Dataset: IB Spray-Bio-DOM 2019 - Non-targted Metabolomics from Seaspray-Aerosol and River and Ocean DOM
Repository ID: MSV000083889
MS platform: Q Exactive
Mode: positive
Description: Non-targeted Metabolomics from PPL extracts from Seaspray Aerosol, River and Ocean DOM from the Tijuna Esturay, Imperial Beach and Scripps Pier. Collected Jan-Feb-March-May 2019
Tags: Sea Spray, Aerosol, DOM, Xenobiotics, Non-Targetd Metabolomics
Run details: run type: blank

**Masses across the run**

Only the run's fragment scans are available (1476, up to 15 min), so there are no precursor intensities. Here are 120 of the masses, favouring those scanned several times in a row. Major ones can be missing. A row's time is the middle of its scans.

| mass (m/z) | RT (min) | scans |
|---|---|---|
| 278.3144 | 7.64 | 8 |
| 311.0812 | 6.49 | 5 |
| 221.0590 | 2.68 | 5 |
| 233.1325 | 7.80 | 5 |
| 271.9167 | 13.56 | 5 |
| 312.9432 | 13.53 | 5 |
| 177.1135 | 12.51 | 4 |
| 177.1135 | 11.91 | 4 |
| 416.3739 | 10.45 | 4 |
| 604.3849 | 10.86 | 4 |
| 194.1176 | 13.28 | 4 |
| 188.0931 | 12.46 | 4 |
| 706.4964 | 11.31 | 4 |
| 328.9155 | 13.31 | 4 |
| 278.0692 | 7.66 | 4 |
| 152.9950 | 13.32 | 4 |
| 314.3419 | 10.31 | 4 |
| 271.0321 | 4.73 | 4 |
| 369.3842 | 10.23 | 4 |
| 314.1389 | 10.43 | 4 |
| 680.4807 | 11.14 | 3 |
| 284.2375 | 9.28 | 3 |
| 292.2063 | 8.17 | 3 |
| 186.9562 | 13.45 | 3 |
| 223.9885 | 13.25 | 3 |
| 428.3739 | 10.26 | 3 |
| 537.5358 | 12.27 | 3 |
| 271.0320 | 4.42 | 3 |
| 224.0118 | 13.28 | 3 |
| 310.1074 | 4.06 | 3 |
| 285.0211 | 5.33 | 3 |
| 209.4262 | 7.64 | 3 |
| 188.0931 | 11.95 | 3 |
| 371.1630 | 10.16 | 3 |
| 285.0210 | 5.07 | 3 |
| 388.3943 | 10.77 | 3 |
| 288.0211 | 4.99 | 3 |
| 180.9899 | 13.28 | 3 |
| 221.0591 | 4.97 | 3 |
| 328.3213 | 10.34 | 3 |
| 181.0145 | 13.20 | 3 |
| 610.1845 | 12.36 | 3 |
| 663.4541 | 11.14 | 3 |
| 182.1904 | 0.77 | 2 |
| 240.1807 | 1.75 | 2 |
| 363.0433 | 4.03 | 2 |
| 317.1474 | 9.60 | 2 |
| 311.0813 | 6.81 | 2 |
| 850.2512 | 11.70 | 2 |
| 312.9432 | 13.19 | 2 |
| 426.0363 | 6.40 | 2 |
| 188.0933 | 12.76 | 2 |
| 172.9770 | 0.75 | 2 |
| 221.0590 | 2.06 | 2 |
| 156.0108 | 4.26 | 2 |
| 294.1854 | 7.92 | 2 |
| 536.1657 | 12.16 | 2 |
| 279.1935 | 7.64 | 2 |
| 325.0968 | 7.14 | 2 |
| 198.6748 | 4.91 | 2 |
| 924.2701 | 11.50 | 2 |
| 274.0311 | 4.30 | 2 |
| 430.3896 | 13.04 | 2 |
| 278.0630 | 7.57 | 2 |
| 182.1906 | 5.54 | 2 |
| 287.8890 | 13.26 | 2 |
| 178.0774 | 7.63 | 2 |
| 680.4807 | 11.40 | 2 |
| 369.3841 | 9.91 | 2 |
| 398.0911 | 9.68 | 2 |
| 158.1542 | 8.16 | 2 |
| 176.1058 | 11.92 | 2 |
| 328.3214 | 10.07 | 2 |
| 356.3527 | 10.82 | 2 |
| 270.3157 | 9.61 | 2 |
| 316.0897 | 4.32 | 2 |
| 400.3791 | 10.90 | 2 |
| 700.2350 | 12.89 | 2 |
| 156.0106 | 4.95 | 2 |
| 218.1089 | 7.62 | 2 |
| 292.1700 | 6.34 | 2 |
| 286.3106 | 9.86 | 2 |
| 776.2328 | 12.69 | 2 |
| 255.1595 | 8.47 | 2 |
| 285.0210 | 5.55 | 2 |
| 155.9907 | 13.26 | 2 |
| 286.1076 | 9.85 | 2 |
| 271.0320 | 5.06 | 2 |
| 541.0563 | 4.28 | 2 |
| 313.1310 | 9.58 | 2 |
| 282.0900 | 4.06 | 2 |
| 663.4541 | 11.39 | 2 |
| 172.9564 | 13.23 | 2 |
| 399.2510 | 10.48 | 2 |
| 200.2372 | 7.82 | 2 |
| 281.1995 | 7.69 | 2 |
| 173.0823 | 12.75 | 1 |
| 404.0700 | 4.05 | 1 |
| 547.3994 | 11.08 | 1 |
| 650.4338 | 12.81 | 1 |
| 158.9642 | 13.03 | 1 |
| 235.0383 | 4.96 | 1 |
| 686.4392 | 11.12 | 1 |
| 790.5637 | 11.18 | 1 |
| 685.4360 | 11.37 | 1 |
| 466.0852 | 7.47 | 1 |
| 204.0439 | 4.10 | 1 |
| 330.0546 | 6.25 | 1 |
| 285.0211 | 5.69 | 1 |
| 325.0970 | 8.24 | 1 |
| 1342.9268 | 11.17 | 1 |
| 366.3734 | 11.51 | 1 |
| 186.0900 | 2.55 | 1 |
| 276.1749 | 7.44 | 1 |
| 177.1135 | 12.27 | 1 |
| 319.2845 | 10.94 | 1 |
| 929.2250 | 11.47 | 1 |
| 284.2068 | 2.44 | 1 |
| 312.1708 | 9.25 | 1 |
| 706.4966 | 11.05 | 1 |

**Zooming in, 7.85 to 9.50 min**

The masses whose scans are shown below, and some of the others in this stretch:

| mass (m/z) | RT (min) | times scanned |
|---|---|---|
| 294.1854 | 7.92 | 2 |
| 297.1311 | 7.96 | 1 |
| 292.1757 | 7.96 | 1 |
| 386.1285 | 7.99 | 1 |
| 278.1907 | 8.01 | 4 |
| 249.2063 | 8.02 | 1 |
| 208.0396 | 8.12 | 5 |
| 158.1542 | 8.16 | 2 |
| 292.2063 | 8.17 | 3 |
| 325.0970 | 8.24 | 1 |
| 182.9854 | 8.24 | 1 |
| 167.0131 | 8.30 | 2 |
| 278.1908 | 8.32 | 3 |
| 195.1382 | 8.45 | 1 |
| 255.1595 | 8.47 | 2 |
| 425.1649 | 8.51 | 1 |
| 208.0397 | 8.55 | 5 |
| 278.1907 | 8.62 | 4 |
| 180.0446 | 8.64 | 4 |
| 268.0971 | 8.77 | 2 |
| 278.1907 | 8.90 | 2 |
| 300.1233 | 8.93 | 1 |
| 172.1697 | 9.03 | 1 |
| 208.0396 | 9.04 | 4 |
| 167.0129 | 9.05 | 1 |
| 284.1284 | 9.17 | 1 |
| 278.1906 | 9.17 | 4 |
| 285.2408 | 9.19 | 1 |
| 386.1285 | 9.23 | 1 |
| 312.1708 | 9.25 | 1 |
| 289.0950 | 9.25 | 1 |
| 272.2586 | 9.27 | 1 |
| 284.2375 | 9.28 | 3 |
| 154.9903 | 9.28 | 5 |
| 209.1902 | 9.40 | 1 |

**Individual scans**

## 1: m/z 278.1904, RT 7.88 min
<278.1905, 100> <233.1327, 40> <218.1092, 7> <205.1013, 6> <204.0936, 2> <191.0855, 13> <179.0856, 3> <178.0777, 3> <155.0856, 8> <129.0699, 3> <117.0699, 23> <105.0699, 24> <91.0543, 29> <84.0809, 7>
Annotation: Amitriptyline, C20H23N, [M+H]+, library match (level 2). SMILES CN(C)CCC=C1c2ccccc2CCc2ccccc21.
Annotated peaks: 278.1905 = C20H24N+ (precursor) | 233.1327 = C18H17+ (C2H7N lost) | 218.1092 = C17H14+• | 205.1013 = C16H13+ (C4H11N lost) | 191.0855 = C15H11+ (C5H13N lost) | 179.0856 = C14H11+ (C6H13N lost) | 155.0856 = C12H11+ (C8H13N lost) | 129.0699 = C10H9+ (C10H15N lost) | 117.0699 = C9H9+ (C11H15N lost) | 105.0699 = C8H9+ (C12H15N lost) | 91.0543 = C7H7+ benzyl/tropylium | 84.0809 = C5H10N+ (C15H14 lost)

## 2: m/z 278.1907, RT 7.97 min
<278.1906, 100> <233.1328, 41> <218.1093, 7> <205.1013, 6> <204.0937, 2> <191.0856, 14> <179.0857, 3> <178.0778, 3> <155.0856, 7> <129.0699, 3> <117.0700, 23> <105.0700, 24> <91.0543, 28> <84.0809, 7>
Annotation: Level 2: Amitriptyline | C20H23N | [M+H]+ | CN(C)CCC=C1c2ccccc2CCc2ccccc21. Compound class: Benzenoids / Dibenzocycloheptenes.
Annotated peaks: 278.1906 = C20H24N+ (precursor) | 233.1328 = C18H17+ (C2H7N lost) | 218.1093 = C17H14+• | 205.1013 = C16H13+ (C4H11N lost) | 191.0856 = C15H11+ (C5H13N lost) | 179.0857 = C14H11+ (C6H13N lost) | 155.0856 = C12H11+ (C8H13N lost) | 129.0699 = C10H9+ (C10H15N lost) | 117.0700 = C9H9+ (C11H15N lost) | 105.0700 = C8H9+ (C12H15N lost) | 91.0543 = C7H7+ benzyl/tropylium | 84.0809 = C5H10N+ (C15H14 lost)

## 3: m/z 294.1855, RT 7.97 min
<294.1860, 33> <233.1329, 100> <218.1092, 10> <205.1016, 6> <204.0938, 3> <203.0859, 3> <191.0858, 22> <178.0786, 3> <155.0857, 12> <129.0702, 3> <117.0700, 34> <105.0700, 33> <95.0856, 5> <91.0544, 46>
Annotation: Ion formula C20H24NO+; adduct and structure open.
Annotated peaks: 294.1860 = C20H24NO+ (precursor) | 233.1329 = C18H17+ (C2H7NO lost) | 218.1092 = C17H14+• | 205.1016 = C16H13+ (C4H11NO lost) | 191.0858 = C15H11+ (C5H13NO lost) | 155.0857 = C12H11+ (C8H13NO lost) | 117.0700 = C9H9+ (C11H15NO lost) | 105.0700 = C8H9+ (C12H15NO lost) | 95.0856 = C7H11+ (C13H13NO lost) | 91.0544 = C7H7+

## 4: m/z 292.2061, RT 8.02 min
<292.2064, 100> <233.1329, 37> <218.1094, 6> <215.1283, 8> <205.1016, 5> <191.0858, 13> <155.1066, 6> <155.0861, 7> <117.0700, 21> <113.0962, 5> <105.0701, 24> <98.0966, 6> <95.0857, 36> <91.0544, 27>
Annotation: Ion formula C21H26N+; adduct and structure open.
Annotated peaks: 292.2064 = C21H26N+ (precursor) | 233.1329 = C18H17+ (C3H9N lost) | 218.1094 = C17H14+• | 205.1016 = C16H13+ (C5H13N lost) | 191.0858 = C15H11+ (C6H15N lost) | 155.0861 = C12H11+ (C9H15N lost) | 117.0700 = C9H9+ (C12H17N lost) | 105.0701 = C8H9+ (C13H17N lost) | 98.0966 = C6H12N+ (C15H14 lost) | 95.0857 = C7H11+ (C14H15N lost) | 91.0544 = C7H7+
Chance of each structure: C[N+](C)(C)CCC=C1c2ccccc2CCc2ccccc21 as [M]+ (0.15) | CCN(C)CCC=C1c2ccccc2CCc2ccccc21 as [M+H]+ (0.14) | CC(C)NCCC=C1c2ccccc2CCc2ccccc21 as [M+H]+ (0.11) | none of these (0.60)

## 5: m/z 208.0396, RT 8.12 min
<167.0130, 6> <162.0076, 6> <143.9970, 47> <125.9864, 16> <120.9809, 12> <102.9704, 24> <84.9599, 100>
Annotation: Likely calcium adduct ion: CaC7H10N3O2+.

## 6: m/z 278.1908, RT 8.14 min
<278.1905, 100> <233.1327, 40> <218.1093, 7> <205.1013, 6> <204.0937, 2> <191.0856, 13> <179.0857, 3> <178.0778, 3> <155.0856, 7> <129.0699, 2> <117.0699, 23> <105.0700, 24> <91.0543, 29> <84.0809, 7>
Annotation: [M+H]+ of Amitriptyline (C20H23N); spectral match. CN(C)CCC=C1c2ccccc2CCc2ccccc21. Class: Benzenoids > Dibenzocycloheptenes.
Annotated peaks: 278.1905 = C20H24N+ (precursor) | 233.1327 = C18H17+ (C2H7N lost) | 218.1093 = C17H14+• | 205.1013 = C16H13+ (C4H11N lost) | 191.0856 = C15H11+ (C5H13N lost) | 179.0857 = C14H11+ (C6H13N lost) | 155.0856 = C12H11+ (C8H13N lost) | 129.0699 = C10H9+ (C10H15N lost) | 117.0699 = C9H9+ (C11H15N lost) | 105.0700 = C8H9+ (C12H15N lost) | 91.0543 = C7H7+ benzyl/tropylium | 84.0809 = C5H10N+ (C15H14 lost)

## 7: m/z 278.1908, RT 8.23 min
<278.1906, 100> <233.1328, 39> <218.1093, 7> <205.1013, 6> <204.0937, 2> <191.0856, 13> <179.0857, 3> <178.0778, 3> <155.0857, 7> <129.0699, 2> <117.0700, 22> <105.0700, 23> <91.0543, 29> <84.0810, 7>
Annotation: Putatively Amitriptyline (C20H23N, [M+H]+): CN(C)CCC=C1c2ccccc2CCc2ccccc21.
Annotated peaks: 278.1906 = C20H24N+ (precursor) | 233.1328 = C18H17+ (C2H7N lost) | 218.1093 = C17H14+• | 205.1013 = C16H13+ (C4H11N lost) | 191.0856 = C15H11+ (C5H13N lost) | 179.0857 = C14H11+ (C6H13N lost) | 155.0857 = C12H11+ (C8H13N lost) | 129.0699 = C10H9+ (C10H15N lost) | 117.0700 = C9H9+ (C11H15N lost) | 105.0700 = C8H9+ (C12H15N lost) | 91.0543 = C7H7+ benzyl/tropylium | 84.0810 = C5H10N+ (C15H14 lost)

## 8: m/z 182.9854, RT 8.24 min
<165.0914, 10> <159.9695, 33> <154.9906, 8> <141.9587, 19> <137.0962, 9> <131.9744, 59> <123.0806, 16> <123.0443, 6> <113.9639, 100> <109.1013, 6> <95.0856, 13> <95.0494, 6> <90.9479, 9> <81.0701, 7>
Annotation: Likely iron adduct ion: FeC5H7N2O2+. A better scan would help confirm this.

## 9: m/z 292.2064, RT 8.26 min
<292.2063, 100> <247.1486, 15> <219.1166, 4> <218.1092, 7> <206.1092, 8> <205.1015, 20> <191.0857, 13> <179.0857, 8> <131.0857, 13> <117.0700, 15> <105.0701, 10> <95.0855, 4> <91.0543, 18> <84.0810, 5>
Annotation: C21H26N+; most likely C21H25N as [M+H]+. No structure assigned.
Annotated peaks: 292.2063 = C21H26N+ (precursor) | 247.1486 = C19H19+ (C2H7N lost) | 219.1166 = C17H15+ (C4H11N lost) | 218.1092 = C17H14+• | 206.1092 = C16H14+• | 205.1015 = C16H13+ (C5H13N lost) | 191.0857 = C15H11+ (C6H15N lost) | 179.0857 = C14H11+ (C7H15N lost) | 131.0857 = C10H11+ (C11H15N lost) | 117.0700 = C9H9+ (C12H17N lost) | 105.0701 = C8H9+ (C13H17N lost) | 95.0855 = C7H11+ (C14H15N lost) | 91.0543 = C7H7+ | 84.0810 = C5H10N+

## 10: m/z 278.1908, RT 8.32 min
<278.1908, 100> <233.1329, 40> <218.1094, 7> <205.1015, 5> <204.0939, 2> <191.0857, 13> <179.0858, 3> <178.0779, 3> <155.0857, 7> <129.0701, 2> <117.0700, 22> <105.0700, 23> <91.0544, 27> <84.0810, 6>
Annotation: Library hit: Amitriptyline; C20H23N; [M+H]+; CN(C)CCC=C1c2ccccc2CCc2ccccc21.
Annotated peaks: 278.1908 = C20H24N+ (precursor) | 233.1329 = C18H17+ (C2H7N lost) | 218.1094 = C17H14+• | 205.1015 = C16H13+ (C4H11N lost) | 191.0857 = C15H11+ (C5H13N lost) | 179.0858 = C14H11+ (C6H13N lost) | 155.0857 = C12H11+ (C8H13N lost) | 129.0701 = C10H9+ (C10H15N lost) | 117.0700 = C9H9+ (C11H15N lost) | 105.0700 = C8H9+ (C12H15N lost) | 91.0544 = C7H7+ benzyl/tropylium | 84.0810 = C5H10N+ (C15H14 lost)

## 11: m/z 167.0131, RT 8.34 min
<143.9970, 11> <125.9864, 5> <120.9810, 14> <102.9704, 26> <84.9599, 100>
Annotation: Likely inorganic or metal-containing ion.

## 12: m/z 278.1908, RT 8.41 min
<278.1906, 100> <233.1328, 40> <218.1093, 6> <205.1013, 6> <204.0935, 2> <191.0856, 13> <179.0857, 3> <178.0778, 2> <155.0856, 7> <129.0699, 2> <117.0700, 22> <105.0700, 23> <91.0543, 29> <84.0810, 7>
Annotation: Putatively Amitriptyline (C20H23N, [M+H]+): CN(C)CCC=C1c2ccccc2CCc2ccccc21 Regioisomers cannot be ruled out by MS2. Compound class: Benzenoids / Dibenzocycloheptenes.
Annotated peaks: 278.1906 = C20H24N+ (precursor) | 233.1328 = C18H17+ (C2H7N lost) | 218.1093 = C17H14+• | 205.1013 = C16H13+ (C4H11N lost) | 191.0856 = C15H11+ (C5H13N lost) | 179.0857 = C14H11+ (C6H13N lost) | 155.0856 = C12H11+ (C8H13N lost) | 129.0699 = C10H9+ (C10H15N lost) | 117.0700 = C9H9+ (C11H15N lost) | 105.0700 = C8H9+ (C12H15N lost) | 91.0543 = C7H7+ benzyl/tropylium | 84.0810 = C5H10N+ (C15H14 lost)

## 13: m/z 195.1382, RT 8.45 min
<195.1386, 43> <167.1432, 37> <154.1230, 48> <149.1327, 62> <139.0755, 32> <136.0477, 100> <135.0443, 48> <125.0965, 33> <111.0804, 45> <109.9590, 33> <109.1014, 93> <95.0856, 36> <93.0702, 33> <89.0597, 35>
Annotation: C12H19O2+; most likely C12H18O2 as [M+H]+. No structure assigned.
Annotated peaks: 195.1386 = C12H19O2+ (precursor) | 167.1432 = C11H19O+ (CO lost) | 149.1327 = C11H17+ (CH2O2 lost) | 139.0755 = C8H11O2+ (C4H8 lost) | 125.0965 = C8H13O+ (C4H6O lost) | 111.0804 = C7H11O+ (C5H8O lost) | 109.1014 = C8H13+ (C4H6O2 lost) | 95.0856 = C7H11+ (C5H8O2 lost) | 93.0702 = C7H9+ (C5H10O2 lost)

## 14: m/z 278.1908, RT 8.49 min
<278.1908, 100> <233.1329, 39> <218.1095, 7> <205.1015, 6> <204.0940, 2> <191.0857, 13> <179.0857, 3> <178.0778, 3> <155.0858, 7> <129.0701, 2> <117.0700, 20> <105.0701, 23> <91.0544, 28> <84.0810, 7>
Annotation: [M+H]+ of Amitriptyline (C20H23N); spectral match. C1Cc2ccccc2C(=CCCN(C)C)c2ccccc21 Isomers are not excluded. Compound class: Dibenzocycloheptenes.
Annotated peaks: 278.1908 = C20H24N+ (precursor) | 233.1329 = C18H17+ (C2H7N lost) | 218.1095 = C17H14+• | 205.1015 = C16H13+ (C4H11N lost) | 191.0857 = C15H11+ (C5H13N lost) | 179.0857 = C14H11+ (C6H13N lost) | 155.0858 = C12H11+ (C8H13N lost) | 129.0701 = C10H9+ (C10H15N lost) | 117.0700 = C9H9+ (C11H15N lost) | 105.0701 = C8H9+ (C12H15N lost) | 91.0544 = C7H7+ benzyl/tropylium | 84.0810 = C5H10N+ (C15H14 lost)

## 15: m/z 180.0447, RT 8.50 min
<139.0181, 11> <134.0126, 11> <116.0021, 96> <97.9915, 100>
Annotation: Likely calcium adduct ion: CaC6H10N3O+.

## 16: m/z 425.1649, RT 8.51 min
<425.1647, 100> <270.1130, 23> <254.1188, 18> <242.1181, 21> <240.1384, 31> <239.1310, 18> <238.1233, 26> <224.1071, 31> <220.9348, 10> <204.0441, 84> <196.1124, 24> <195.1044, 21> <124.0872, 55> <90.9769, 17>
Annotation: Fragments with one fitting formula: 124.0872 C6H10N3+. Tentative formulas, best first: C22H25N4O3S+ 0.20. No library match.

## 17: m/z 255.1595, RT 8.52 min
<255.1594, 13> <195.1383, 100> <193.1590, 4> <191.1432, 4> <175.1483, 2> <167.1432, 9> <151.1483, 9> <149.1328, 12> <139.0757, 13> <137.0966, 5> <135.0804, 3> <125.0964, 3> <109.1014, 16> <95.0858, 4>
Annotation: Ion formula C14H23O4+; adduct and structure open.
Annotated peaks: 255.1594 = C14H23O4+ (precursor) | 195.1383 = C12H19O2+ (C2H4O2 lost) | 193.1590 = C13H21O+ (CH2O3 lost) | 167.1432 = C11H19O+ (C3H4O3 lost) | 151.1483 = C11H19+ (C3H4O4 lost) | 149.1328 = C11H17+ (C3H6O4 lost) | 139.0757 = C8H11O2+ (C6H12O2 lost) | 137.0966 = C9H13O+ (C5H10O3 lost) | 109.1014 = C8H13+ (C6H10O4 lost) | 95.0858 = C7H11+ (C7H12O4 lost)

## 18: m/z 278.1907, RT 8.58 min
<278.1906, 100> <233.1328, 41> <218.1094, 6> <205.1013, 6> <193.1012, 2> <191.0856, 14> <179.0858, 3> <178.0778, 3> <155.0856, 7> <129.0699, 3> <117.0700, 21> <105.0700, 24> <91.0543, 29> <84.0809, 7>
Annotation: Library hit: Amitriptyline; C20H23N; [M+H]+; CN(C)CCC=C1c2ccccc2CCc2ccccc21. Belongs to Benzenoids / Dibenzocycloheptenes.
Annotated peaks: 278.1906 = C20H24N+ (precursor) | 233.1328 = C18H17+ (C2H7N lost) | 218.1094 = C17H14+• | 205.1013 = C16H13+ (C4H11N lost) | 193.1012 = C15H13+ (C5H11N lost) | 191.0856 = C15H11+ (C5H13N lost) | 179.0858 = C14H11+ (C6H13N lost) | 155.0856 = C12H11+ (C8H13N lost) | 129.0699 = C10H9+ (C10H15N lost) | 117.0700 = C9H9+ (C11H15N lost) | 105.0700 = C8H9+ (C12H15N lost) | 91.0543 = C7H7+ benzyl/tropylium | 84.0809 = C5H10N+ (C15H14 lost)

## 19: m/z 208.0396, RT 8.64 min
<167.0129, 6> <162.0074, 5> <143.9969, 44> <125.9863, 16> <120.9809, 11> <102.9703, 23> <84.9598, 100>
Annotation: Likely calcium adduct ion: CaC7H10N3O2+.

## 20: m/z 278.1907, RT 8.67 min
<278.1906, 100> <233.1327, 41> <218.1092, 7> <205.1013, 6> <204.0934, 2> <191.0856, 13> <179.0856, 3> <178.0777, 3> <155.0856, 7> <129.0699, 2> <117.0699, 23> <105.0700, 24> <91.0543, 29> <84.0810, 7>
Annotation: Neutral formula C20H23N ([M+H]+); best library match Amitriptyline, SMILES CN(C)CCC=C1c2ccccc2CCc2ccccc21.
Annotated peaks: 278.1906 = C20H24N+ (precursor) | 233.1327 = C18H17+ (C2H7N lost) | 218.1092 = C17H14+• | 205.1013 = C16H13+ (C4H11N lost) | 191.0856 = C15H11+ (C5H13N lost) | 179.0856 = C14H11+ (C6H13N lost) | 155.0856 = C12H11+ (C8H13N lost) | 129.0699 = C10H9+ (C10H15N lost) | 117.0699 = C9H9+ (C11H15N lost) | 105.0700 = C8H9+ (C12H15N lost) | 91.0543 = C7H7+ benzyl/tropylium | 84.0810 = C5H10N+ (C15H14 lost)

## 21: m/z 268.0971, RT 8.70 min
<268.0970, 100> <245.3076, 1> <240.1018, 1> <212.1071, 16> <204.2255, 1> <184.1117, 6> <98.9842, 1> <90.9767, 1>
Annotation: Ion formula C16H14NO3+; adduct and structure open. Likely class: Coumarins and derivatives.
Annotated peaks: 268.0970 = C16H14NO3+ (precursor) | 240.1018 = C15H14NO2+ (CO lost) | 212.1071 = C14H14NO+ (C2O2 lost) | 184.1117 = C13H14N+ (C3O3 lost)

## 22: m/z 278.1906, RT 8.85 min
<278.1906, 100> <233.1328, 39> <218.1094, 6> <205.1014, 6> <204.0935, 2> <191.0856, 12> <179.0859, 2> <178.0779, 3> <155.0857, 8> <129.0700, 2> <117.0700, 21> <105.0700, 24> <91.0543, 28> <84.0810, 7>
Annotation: Level 2: Amitriptyline | C20H23N | [M+H]+ | CN(C)CCC=C1c2ccccc2CCc2ccccc21 No standard was run, so an isomer is possible.
Annotated peaks: 278.1906 = C20H24N+ (precursor) | 233.1328 = C18H17+ (C2H7N lost) | 218.1094 = C17H14+• | 205.1014 = C16H13+ (C4H11N lost) | 191.0856 = C15H11+ (C5H13N lost) | 179.0859 = C14H11+ (C6H13N lost) | 155.0857 = C12H11+ (C8H13N lost) | 129.0700 = C10H9+ (C10H15N lost) | 117.0700 = C9H9+ (C11H15N lost) | 105.0700 = C8H9+ (C12H15N lost) | 91.0543 = C7H7+ benzyl/tropylium | 84.0810 = C5H10N+ (C15H14 lost)

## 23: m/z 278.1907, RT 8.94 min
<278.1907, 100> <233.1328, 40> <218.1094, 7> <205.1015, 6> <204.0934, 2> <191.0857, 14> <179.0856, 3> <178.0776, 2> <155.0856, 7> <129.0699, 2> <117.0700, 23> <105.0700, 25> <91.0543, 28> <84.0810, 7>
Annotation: Amitriptyline, C20H23N, [M+H]+, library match (level 2). SMILES c1ccc2c(c1)C(=CCCN(C)C)c1ccccc1CC2. (Benzenoids > Dibenzocycloheptenes).
Annotated peaks: 278.1907 = C20H24N+ (precursor) | 233.1328 = C18H17+ (C2H7N lost) | 218.1094 = C17H14+• | 205.1015 = C16H13+ (C4H11N lost) | 191.0857 = C15H11+ (C5H13N lost) | 179.0856 = C14H11+ (C6H13N lost) | 155.0856 = C12H11+ (C8H13N lost) | 129.0699 = C10H9+ (C10H15N lost) | 117.0700 = C9H9+ (C11H15N lost) | 105.0700 = C8H9+ (C12H15N lost) | 91.0543 = C7H7+ benzyl/tropylium | 84.0810 = C5H10N+ (C15H14 lost)

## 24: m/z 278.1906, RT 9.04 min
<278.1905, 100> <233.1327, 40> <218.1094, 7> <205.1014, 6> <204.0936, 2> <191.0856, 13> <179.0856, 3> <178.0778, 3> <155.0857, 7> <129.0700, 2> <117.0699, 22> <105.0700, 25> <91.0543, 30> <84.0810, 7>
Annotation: [M+H]+, C20H23N, CN(C)CCC=C1c2ccccc2CCc2ccccc21, Amitriptyline [level 2]. Belongs to Benzenoids / Dibenzocycloheptenes.
Annotated peaks: 278.1905 = C20H24N+ (precursor) | 233.1327 = C18H17+ (C2H7N lost) | 218.1094 = C17H14+• | 205.1014 = C16H13+ (C4H11N lost) | 191.0856 = C15H11+ (C5H13N lost) | 179.0856 = C14H11+ (C6H13N lost) | 155.0857 = C12H11+ (C8H13N lost) | 129.0700 = C10H9+ (C10H15N lost) | 117.0699 = C9H9+ (C11H15N lost) | 105.0700 = C8H9+ (C12H15N lost) | 91.0543 = C7H7+ benzyl/tropylium | 84.0810 = C5H10N+ (C15H14 lost)

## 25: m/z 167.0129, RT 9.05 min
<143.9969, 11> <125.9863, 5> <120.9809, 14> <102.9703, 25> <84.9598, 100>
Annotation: Likely inorganic or metal-containing ion.

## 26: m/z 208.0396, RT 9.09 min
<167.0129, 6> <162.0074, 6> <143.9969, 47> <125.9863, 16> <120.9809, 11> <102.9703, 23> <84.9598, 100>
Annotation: Likely calcium adduct ion: CaC7H10N3O2+.

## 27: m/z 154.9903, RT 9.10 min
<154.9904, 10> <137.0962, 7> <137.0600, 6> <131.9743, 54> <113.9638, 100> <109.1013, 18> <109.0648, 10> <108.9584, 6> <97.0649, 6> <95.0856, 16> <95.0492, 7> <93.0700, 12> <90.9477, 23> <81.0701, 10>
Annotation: Likely iron adduct ion: FeC4H7N2O+.

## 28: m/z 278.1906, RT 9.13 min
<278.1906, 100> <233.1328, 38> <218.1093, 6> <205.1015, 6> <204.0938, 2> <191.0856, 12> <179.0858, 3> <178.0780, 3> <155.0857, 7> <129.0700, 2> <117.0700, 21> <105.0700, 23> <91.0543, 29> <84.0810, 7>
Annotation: [M+H]+, C20H23N, c12ccccc1C(=CCCN(C)C)c1ccccc1CC2, Amitriptyline [level 2]. Class: Benzenoids / Dibenzocycloheptenes.
Annotated peaks: 278.1906 = C20H24N+ (precursor) | 233.1328 = C18H17+ (C2H7N lost) | 218.1093 = C17H14+• | 205.1015 = C16H13+ (C4H11N lost) | 191.0856 = C15H11+ (C5H13N lost) | 179.0858 = C14H11+ (C6H13N lost) | 155.0857 = C12H11+ (C8H13N lost) | 129.0700 = C10H9+ (C10H15N lost) | 117.0700 = C9H9+ (C11H15N lost) | 105.0700 = C8H9+ (C12H15N lost) | 91.0543 = C7H7+ benzyl/tropylium | 84.0810 = C5H10N+ (C15H14 lost)

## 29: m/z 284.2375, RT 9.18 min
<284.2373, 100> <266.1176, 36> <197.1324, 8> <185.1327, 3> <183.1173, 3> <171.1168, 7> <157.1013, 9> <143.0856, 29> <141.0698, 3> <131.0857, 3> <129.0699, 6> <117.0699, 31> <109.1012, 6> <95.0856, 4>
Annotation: Ion formula C20H30N+; adduct and structure open.
Annotated peaks: 284.2373 = C20H30N+ (precursor) | 197.1324 = C15H17+ (C5H13N lost) | 185.1327 = C14H17+ (C6H13N lost) | 183.1173 = C14H15+ (C6H15N lost) | 171.1168 = C13H15+ (C7H15N lost) | 157.1013 = C12H13+ (C8H17N lost) | 143.0856 = C11H11+ (C9H19N lost) | 141.0698 = C11H9+ (C9H21N lost) | 131.0857 = C10H11+ (C10H19N lost) | 129.0699 = C10H9+ (C10H21N lost) | 117.0699 = C9H9+ (C11H21N lost) | 109.1012 = C8H13+ (C12H17N lost) | 95.0856 = C7H11+ (C13H19N lost)

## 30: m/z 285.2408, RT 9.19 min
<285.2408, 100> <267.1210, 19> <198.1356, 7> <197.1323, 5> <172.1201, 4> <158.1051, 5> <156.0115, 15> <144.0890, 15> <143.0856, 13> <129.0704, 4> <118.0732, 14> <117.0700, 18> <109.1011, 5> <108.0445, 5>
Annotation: Ion formula probably C20H30N+. What was isolated is the M+1 isotope of that ion.

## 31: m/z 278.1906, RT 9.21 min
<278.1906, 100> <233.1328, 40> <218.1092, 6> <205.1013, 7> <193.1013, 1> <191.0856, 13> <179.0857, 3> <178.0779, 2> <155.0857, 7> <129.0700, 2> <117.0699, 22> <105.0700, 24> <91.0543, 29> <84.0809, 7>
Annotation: C20H23N, seen as [M+H]+. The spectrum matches Amitriptyline, C(CC=C1c2ccccc2CCc2ccccc21)N(C)C (MSI level 2). Stereochemistry is not determined.
Annotated peaks: 278.1906 = C20H24N+ (precursor) | 233.1328 = C18H17+ (C2H7N lost) | 218.1092 = C17H14+• | 205.1013 = C16H13+ (C4H11N lost) | 193.1013 = C15H13+ (C5H11N lost) | 191.0856 = C15H11+ (C5H13N lost) | 179.0857 = C14H11+ (C6H13N lost) | 155.0857 = C12H11+ (C8H13N lost) | 129.0700 = C10H9+ (C10H15N lost) | 117.0699 = C9H9+ (C11H15N lost) | 105.0700 = C8H9+ (C12H15N lost) | 91.0543 = C7H7+ benzyl/tropylium | 84.0809 = C5H10N+ (C15H14 lost)

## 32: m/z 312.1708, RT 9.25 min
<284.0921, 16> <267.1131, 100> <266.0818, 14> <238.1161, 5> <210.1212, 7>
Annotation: Mass differences fit C2H7N to 267.1131. Tentative formulas, best first: C18H22N3O2+ 0.42. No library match.

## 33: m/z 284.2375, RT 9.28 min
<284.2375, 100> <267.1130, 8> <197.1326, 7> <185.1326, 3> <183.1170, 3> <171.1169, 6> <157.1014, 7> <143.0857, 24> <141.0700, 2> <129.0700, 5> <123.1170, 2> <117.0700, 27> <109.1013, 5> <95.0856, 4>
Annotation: Ion formula C20H30N+; adduct and structure open.
Annotated peaks: 284.2375 = C20H30N+ (precursor) | 197.1326 = C15H17+ (C5H13N lost) | 185.1326 = C14H17+ (C6H13N lost) | 183.1170 = C14H15+ (C6H15N lost) | 171.1169 = C13H15+ (C7H15N lost) | 157.1014 = C12H13+ (C8H17N lost) | 143.0857 = C11H11+ (C9H19N lost) | 141.0700 = C11H9+ (C9H21N lost) | 129.0700 = C10H9+ (C10H21N lost) | 123.1170 = C9H15+ (C11H15N lost) | 117.0700 = C9H9+ (C11H21N lost) | 109.1013 = C8H13+ (C12H17N lost) | 95.0856 = C7H11+ (C13H19N lost)

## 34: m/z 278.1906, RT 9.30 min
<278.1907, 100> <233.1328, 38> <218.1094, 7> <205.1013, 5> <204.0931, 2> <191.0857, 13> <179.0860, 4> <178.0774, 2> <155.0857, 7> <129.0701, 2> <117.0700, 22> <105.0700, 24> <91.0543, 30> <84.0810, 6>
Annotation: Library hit: Amitriptyline; C20H23N; [M+H]+; CN(C)CCC=C1c2ccccc2CCc2ccccc21.
Annotated peaks: 278.1907 = C20H24N+ (precursor) | 233.1328 = C18H17+ (C2H7N lost) | 218.1094 = C17H14+• | 205.1013 = C16H13+ (C4H11N lost) | 191.0857 = C15H11+ (C5H13N lost) | 179.0860 = C14H11+ (C6H13N lost) | 155.0857 = C12H11+ (C8H13N lost) | 129.0701 = C10H9+ (C10H15N lost) | 117.0700 = C9H9+ (C11H15N lost) | 105.0700 = C8H9+ (C12H15N lost) | 91.0543 = C7H7+ benzyl/tropylium | 84.0810 = C5H10N+ (C15H14 lost)

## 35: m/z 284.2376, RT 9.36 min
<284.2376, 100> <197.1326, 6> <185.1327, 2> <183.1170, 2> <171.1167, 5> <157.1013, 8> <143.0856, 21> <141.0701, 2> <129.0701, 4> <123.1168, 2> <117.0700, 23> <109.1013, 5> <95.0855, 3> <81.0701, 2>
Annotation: Ion formula C20H30N+; adduct and structure open.
Annotated peaks: 284.2376 = C20H30N+ (precursor) | 197.1326 = C15H17+ (C5H13N lost) | 185.1327 = C14H17+ (C6H13N lost) | 183.1170 = C14H15+ (C6H15N lost) | 171.1167 = C13H15+ (C7H15N lost) | 157.1013 = C12H13+ (C8H17N lost) | 143.0856 = C11H11+ (C9H19N lost) | 141.0701 = C11H9+ (C9H21N lost) | 129.0701 = C10H9+ (C10H21N lost) | 123.1168 = C9H15+ (C11H15N lost) | 117.0700 = C9H9+ (C11H21N lost) | 109.1013 = C8H13+ (C12H17N lost) | 95.0855 = C7H11+ (C13H19N lost) | 81.0701 = C6H9+

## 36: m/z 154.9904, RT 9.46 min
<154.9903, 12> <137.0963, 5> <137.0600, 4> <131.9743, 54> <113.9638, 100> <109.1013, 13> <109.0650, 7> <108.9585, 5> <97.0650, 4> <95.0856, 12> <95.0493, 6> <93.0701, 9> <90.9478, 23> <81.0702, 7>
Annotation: Likely iron adduct ion: FeC4H7N2O+.

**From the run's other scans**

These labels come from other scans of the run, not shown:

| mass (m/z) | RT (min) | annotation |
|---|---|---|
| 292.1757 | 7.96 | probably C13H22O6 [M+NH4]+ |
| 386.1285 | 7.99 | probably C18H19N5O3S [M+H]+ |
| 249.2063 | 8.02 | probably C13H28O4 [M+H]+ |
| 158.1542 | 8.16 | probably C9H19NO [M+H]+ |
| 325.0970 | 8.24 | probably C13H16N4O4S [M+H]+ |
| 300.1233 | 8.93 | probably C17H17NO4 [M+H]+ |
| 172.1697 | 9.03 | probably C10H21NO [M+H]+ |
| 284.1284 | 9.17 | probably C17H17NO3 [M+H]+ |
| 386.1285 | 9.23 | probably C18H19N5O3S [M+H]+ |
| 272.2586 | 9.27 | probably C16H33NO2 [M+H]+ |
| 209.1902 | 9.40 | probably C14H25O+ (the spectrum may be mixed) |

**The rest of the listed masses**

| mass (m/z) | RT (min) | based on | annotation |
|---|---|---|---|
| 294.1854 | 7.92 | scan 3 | C20H24NO+ |
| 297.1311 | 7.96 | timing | probably [M+Na]+ of the molecule that gives 292.1757 (C13H22O6) |
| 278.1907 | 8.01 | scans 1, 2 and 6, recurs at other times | putatively Amitriptyline, C20H23N [M+H]+ (perhaps background, or a peak's tail) |
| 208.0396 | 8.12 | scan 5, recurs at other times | probably a calcium adduct ion (perhaps background, or a peak's tail) |
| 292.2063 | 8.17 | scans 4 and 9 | probably C21H25N [M+H]+ |
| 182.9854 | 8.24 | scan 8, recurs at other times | probably an iron adduct ion (perhaps background, or a peak's tail) |
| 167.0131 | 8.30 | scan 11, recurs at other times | probably an inorganic or metal-containing ion (perhaps background, or a peak's tail) |
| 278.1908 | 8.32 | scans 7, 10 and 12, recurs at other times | putatively Amitriptyline, C20H23N [M+H]+ (perhaps background, or a peak's tail) |
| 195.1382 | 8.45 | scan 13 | probably C12H18O2 [M+H]+ |
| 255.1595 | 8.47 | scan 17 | C14H23O4+ |
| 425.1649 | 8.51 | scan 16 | no label |
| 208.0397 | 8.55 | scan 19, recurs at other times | probably a calcium adduct ion (perhaps background, or a peak's tail) |
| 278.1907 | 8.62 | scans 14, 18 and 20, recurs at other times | putatively Amitriptyline, C20H23N [M+H]+ (perhaps background, or a peak's tail) |
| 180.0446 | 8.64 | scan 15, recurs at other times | probably a calcium adduct ion (perhaps background, or a peak's tail) |
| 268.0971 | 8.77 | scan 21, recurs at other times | C16H14NO3+ (perhaps background, or a peak's tail) |
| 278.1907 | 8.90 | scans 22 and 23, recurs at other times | putatively Amitriptyline, C20H23N [M+H]+ (perhaps background, or a peak's tail) |
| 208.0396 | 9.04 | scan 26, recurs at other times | probably a calcium adduct ion (perhaps background, or a peak's tail) |
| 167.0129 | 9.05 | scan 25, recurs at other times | probably an inorganic or metal-containing ion (perhaps background, or a peak's tail) |
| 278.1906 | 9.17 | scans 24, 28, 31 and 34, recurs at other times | putatively Amitriptyline, C20H23N [M+H]+ (perhaps background, or a peak's tail) |
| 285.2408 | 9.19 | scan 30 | perhaps an isotope peak of C20H30N+ |
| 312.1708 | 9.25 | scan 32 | no label |
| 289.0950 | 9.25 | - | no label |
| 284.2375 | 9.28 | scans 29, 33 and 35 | C20H30N+ |
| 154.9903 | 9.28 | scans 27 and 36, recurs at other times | probably an iron adduct ion (perhaps background, or a peak's tail) |

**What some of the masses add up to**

- At 7.96 min, 2 masses probably come from one molecule, C13H22O6: 292.1757 [M+NH4]+ and 297.1311 [M+Na]+.